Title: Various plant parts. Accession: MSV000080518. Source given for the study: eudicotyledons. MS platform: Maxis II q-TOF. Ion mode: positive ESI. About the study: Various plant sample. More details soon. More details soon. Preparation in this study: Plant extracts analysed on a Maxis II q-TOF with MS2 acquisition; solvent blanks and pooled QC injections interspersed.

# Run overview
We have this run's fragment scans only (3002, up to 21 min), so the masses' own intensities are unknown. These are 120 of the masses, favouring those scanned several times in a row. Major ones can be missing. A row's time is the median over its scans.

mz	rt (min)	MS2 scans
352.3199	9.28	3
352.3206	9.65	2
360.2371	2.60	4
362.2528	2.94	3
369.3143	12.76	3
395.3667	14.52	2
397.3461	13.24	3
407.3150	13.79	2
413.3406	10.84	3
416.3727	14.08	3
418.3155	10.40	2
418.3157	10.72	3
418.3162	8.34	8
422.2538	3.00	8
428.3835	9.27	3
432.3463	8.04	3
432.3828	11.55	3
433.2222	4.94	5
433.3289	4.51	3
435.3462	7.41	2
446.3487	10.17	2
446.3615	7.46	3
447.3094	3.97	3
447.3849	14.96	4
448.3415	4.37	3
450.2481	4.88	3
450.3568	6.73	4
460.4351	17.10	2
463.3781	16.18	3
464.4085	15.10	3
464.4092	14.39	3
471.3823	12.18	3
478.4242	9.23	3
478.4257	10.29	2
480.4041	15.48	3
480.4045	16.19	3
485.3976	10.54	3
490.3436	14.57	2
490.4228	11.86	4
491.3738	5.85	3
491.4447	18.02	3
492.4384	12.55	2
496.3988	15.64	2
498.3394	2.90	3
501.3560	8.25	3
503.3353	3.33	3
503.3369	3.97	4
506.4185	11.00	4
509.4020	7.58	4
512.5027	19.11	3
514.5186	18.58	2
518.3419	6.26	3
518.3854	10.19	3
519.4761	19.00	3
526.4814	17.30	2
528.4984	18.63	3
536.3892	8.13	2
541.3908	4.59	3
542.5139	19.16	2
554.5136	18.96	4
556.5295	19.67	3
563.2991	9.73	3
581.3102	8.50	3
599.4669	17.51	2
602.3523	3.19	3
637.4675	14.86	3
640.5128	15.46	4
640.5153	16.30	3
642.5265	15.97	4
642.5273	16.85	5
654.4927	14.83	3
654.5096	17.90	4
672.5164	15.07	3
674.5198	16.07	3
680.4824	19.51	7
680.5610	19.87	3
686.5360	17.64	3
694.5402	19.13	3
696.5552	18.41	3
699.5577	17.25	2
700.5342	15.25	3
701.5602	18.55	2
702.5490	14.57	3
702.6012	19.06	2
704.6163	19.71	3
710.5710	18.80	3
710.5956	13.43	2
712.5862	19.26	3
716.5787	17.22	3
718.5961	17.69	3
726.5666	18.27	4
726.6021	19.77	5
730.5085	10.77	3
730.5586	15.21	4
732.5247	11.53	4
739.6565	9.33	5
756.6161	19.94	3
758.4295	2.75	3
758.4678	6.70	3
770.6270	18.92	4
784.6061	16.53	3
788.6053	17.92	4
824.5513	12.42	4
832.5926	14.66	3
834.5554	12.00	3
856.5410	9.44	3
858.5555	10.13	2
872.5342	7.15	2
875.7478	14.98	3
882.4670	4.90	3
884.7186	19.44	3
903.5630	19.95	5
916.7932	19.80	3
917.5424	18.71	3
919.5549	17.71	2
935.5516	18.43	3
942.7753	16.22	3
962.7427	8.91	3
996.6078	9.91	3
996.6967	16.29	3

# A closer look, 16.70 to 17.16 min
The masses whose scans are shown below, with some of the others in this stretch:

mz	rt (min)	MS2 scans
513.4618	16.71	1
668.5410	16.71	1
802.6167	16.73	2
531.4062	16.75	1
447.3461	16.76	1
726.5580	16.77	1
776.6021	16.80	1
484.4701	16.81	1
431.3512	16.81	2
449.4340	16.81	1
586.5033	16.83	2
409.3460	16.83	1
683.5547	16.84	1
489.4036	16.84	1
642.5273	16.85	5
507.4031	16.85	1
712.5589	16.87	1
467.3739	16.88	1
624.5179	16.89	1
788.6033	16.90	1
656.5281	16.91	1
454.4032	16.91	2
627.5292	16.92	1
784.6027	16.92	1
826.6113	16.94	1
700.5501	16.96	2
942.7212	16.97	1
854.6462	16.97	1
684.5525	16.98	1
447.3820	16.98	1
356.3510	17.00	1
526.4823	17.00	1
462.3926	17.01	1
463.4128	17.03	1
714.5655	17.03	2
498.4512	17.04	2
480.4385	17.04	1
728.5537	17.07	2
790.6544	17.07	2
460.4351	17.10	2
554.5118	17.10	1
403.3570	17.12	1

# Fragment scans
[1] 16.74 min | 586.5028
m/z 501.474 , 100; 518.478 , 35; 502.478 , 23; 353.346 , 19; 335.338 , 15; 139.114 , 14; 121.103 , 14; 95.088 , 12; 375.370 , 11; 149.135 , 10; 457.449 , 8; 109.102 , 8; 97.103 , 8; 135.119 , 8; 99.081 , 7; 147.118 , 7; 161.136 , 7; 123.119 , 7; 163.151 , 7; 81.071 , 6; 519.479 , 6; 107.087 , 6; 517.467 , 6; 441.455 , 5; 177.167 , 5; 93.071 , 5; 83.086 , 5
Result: By mass alone: 109.102 C8H13+, 93.071 C7H9+, 83.086 C6H11+, 81.071 C6H9+.

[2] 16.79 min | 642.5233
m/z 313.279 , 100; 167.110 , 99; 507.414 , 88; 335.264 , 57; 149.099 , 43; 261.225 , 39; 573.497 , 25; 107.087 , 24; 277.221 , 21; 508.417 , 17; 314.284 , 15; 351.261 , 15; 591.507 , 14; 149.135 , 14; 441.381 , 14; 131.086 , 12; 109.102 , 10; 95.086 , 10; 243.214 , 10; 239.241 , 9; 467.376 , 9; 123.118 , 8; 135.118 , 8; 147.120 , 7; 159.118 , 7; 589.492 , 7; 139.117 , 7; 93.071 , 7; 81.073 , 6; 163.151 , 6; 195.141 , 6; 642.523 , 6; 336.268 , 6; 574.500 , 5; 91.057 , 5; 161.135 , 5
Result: Tentative composition C37H72NO7+. This scan alone may not settle the call. Estimated probability 0.64.

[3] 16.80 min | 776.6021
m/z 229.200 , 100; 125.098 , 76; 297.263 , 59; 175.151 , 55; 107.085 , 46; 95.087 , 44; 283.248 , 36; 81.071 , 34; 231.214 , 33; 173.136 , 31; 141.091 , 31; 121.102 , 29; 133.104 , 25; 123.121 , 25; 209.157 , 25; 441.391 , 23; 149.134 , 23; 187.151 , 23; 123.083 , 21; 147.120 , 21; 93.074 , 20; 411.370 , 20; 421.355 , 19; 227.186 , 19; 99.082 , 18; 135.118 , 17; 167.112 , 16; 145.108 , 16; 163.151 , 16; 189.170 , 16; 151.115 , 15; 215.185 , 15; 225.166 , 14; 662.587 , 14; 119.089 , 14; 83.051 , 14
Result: By mass alone: 125.098 C8H13O+, 99.082 C6H11O+, 95.087 C7H11+, 81.071 C6H9+.

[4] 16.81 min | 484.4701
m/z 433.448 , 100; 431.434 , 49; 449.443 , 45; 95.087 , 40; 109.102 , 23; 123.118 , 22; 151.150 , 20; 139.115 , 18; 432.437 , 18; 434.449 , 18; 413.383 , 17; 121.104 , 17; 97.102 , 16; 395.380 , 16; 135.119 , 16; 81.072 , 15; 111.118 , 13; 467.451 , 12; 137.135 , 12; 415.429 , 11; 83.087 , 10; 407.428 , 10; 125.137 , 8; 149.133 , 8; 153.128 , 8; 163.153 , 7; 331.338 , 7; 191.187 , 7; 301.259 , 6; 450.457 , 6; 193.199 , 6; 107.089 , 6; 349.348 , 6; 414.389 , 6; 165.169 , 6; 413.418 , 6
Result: Tentative composition C30H62NO3+. This scan alone may not settle the call.

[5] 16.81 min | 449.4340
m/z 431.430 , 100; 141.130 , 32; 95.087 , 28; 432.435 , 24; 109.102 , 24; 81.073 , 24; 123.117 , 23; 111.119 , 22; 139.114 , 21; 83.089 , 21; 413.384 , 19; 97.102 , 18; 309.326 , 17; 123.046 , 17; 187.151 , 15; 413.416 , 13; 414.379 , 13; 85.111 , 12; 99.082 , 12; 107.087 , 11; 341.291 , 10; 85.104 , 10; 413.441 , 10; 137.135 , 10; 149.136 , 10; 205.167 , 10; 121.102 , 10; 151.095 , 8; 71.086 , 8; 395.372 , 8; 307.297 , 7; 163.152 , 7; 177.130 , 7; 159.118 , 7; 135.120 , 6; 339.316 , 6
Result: By mass alone: 109.102 C8H13+, 107.087 C8H11+, 99.082 C6H11O+, 97.102 C7H13+, 95.087 C7H11+.

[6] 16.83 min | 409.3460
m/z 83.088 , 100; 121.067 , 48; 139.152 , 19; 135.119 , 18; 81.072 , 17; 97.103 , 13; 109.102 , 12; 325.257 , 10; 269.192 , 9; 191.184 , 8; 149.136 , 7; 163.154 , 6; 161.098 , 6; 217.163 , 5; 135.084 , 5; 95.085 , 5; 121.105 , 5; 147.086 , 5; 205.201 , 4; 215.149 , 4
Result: By mass alone: 109.102 C8H13+, 97.103 C7H13+, 81.072 C6H9+.

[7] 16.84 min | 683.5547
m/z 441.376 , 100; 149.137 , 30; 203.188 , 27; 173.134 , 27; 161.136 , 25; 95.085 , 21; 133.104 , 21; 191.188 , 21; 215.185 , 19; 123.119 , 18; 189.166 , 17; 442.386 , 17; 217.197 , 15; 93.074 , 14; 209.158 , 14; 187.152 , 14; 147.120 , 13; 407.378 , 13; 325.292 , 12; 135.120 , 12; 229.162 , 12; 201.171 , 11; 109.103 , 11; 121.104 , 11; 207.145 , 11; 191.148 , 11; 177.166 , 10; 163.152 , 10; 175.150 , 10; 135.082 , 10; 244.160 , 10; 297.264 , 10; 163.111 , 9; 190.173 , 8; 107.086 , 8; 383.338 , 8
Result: By mass alone: 109.103 C8H13+, 107.086 C8H11+.

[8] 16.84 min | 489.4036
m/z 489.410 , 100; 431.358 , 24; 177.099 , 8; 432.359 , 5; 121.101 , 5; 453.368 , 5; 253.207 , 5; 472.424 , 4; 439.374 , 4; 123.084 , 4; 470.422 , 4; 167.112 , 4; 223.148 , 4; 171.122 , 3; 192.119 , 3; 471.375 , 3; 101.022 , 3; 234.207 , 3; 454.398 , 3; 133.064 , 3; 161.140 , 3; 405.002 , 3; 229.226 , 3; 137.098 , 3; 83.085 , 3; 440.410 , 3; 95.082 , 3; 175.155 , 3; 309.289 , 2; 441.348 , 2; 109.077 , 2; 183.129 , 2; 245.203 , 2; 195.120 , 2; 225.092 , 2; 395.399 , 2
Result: By mass alone: 109.077 C6H9N2+, 83.085 C6H11+.

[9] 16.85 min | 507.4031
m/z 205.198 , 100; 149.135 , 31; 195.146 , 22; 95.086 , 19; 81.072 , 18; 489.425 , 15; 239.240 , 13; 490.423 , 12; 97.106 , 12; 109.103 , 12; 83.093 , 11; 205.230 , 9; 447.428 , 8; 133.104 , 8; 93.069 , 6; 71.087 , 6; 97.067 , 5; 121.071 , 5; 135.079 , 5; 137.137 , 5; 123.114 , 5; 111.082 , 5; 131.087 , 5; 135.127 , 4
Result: Tentative composition C31H55O5+. This scan alone may not settle the call.

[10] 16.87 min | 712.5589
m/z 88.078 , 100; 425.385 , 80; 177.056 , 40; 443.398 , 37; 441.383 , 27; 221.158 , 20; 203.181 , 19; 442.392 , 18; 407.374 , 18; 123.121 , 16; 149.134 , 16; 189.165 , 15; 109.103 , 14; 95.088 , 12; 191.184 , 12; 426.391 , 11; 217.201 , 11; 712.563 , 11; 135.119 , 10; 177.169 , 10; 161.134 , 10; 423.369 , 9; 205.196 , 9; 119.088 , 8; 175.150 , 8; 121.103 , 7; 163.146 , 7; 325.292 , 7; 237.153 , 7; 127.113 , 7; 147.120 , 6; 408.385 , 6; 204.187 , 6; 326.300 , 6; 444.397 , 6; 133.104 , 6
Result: By mass alone: 127.113 C8H15O+, 109.103 C8H13+.

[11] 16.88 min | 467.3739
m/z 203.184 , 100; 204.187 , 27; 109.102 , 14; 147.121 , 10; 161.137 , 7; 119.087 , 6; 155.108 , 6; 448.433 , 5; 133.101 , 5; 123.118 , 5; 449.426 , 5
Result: By mass alone: 155.108 C9H15O2+, 109.102 C8H13+.

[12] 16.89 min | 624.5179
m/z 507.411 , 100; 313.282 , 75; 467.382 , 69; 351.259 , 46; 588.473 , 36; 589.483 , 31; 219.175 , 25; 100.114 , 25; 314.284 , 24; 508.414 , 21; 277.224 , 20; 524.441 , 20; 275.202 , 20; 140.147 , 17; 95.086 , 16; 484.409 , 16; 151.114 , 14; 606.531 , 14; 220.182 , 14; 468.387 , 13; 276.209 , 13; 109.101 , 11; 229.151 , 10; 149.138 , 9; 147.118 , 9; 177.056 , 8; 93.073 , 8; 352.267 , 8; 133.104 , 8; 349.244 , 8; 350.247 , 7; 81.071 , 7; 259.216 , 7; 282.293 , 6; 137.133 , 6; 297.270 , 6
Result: Mass differences fit H2O + NH3 to 589.483. Tentative composition C37H68NO6+. What was isolated is the M+2 isotope of that ion. Estimated probability 0.55.

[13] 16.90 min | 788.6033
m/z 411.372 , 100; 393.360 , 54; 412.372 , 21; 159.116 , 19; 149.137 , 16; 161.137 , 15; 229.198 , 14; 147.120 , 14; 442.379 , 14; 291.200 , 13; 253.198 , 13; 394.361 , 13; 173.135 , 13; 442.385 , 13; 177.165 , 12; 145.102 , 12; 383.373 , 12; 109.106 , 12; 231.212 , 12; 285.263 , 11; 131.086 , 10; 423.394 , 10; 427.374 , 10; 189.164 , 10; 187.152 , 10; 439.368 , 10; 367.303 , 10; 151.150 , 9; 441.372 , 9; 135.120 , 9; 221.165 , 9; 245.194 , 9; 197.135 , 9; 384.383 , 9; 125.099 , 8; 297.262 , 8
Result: No confident match or formula.

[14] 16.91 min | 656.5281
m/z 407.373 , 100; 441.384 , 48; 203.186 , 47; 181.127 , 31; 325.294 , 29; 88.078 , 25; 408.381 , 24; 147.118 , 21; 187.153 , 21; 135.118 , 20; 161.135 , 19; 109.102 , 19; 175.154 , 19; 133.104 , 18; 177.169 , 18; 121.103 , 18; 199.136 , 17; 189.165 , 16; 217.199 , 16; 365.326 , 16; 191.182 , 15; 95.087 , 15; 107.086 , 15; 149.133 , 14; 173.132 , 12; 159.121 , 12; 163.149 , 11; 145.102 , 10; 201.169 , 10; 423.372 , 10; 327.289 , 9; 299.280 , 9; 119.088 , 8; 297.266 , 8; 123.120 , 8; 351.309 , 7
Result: By mass alone: 109.102 C8H13+, 95.087 C7H11+.

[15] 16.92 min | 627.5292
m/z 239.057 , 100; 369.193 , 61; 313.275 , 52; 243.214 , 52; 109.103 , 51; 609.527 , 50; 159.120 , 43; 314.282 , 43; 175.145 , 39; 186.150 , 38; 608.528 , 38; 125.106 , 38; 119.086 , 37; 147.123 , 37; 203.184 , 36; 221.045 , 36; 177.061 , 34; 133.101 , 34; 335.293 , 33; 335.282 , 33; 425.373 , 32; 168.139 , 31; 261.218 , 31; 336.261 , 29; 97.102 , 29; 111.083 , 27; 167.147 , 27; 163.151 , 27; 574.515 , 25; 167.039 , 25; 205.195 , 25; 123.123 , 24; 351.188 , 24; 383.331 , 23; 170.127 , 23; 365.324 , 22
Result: By mass alone: 109.103 C8H13+, 97.102 C7H13+.

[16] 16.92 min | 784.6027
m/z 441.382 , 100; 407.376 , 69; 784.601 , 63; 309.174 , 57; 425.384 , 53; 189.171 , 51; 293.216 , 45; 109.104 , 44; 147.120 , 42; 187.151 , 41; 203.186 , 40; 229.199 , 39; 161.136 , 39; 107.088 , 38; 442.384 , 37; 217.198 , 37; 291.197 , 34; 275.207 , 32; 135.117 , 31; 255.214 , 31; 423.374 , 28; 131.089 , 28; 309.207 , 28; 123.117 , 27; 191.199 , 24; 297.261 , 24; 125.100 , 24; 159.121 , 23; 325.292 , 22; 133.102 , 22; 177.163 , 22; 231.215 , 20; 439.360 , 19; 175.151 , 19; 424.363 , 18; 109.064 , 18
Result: Fragment formulas: 325.292 C24H37+, 309.207 C18H29O4+, 291.197 C18H27O3+, 177.163 C13H21+. Tentative composition C48H82NO7+. Estimated probability 0.77.

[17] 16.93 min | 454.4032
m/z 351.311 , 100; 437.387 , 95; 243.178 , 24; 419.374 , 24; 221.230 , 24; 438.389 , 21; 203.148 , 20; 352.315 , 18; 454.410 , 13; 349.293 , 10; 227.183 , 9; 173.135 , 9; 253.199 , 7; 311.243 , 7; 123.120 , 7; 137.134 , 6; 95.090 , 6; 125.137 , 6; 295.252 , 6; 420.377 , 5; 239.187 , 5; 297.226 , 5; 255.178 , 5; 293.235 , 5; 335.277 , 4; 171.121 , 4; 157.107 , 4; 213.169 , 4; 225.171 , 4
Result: Tentative composition C31H52NO+. This scan alone may not settle the call. Some main peaks are unassigned, so the spectrum may be mixed.

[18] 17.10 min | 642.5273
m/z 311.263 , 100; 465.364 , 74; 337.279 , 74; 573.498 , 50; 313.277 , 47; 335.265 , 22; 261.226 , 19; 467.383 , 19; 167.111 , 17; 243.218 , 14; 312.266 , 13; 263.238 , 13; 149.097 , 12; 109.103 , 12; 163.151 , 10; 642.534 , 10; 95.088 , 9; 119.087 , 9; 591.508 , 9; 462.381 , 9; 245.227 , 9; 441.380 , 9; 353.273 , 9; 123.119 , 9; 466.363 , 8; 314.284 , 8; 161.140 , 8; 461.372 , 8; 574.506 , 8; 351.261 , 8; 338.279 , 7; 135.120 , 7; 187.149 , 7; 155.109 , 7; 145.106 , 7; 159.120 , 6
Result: Tentative composition C37H72NO7+. This scan alone may not settle the call. Estimated probability 0.82.

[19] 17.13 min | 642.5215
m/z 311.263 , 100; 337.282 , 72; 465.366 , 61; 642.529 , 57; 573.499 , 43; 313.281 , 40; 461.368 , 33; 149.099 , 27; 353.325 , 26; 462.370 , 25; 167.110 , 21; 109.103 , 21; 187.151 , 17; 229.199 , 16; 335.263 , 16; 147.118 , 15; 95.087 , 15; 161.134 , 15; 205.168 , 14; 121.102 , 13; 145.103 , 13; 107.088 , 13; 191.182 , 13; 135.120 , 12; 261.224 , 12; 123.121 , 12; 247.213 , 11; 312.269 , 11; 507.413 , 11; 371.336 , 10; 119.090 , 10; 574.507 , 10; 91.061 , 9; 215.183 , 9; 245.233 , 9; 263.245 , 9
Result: Unassigned.

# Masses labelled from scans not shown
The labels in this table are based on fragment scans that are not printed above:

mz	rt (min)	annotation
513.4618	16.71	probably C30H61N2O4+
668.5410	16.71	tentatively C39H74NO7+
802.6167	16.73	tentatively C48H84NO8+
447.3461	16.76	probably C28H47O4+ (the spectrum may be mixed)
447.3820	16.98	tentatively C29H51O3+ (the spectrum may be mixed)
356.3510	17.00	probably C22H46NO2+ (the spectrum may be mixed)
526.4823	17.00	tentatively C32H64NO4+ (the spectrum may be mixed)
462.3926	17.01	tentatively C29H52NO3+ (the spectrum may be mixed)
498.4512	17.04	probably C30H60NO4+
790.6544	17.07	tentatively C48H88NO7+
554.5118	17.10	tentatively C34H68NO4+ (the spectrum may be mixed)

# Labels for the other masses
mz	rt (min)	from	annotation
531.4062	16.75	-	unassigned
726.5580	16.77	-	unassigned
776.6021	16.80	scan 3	unassigned
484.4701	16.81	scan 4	tentatively C30H62NO3+
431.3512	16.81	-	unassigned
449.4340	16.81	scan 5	unassigned
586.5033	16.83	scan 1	unassigned
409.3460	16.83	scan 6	unassigned
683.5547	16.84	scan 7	unassigned
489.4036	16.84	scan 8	unassigned
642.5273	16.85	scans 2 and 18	tentatively C37H72NO7+
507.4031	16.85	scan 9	tentatively C31H55O5+
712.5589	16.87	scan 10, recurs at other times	unassigned (perhaps background, or a peak's tail)
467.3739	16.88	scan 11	unassigned
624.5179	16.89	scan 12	perhaps an isotope peak of C37H68NO6+
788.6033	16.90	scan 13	unassigned
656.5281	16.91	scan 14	unassigned
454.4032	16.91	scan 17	tentatively C31H52NO+ (the spectrum may be mixed)
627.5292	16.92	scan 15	unassigned
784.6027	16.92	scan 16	tentatively C48H82NO7+
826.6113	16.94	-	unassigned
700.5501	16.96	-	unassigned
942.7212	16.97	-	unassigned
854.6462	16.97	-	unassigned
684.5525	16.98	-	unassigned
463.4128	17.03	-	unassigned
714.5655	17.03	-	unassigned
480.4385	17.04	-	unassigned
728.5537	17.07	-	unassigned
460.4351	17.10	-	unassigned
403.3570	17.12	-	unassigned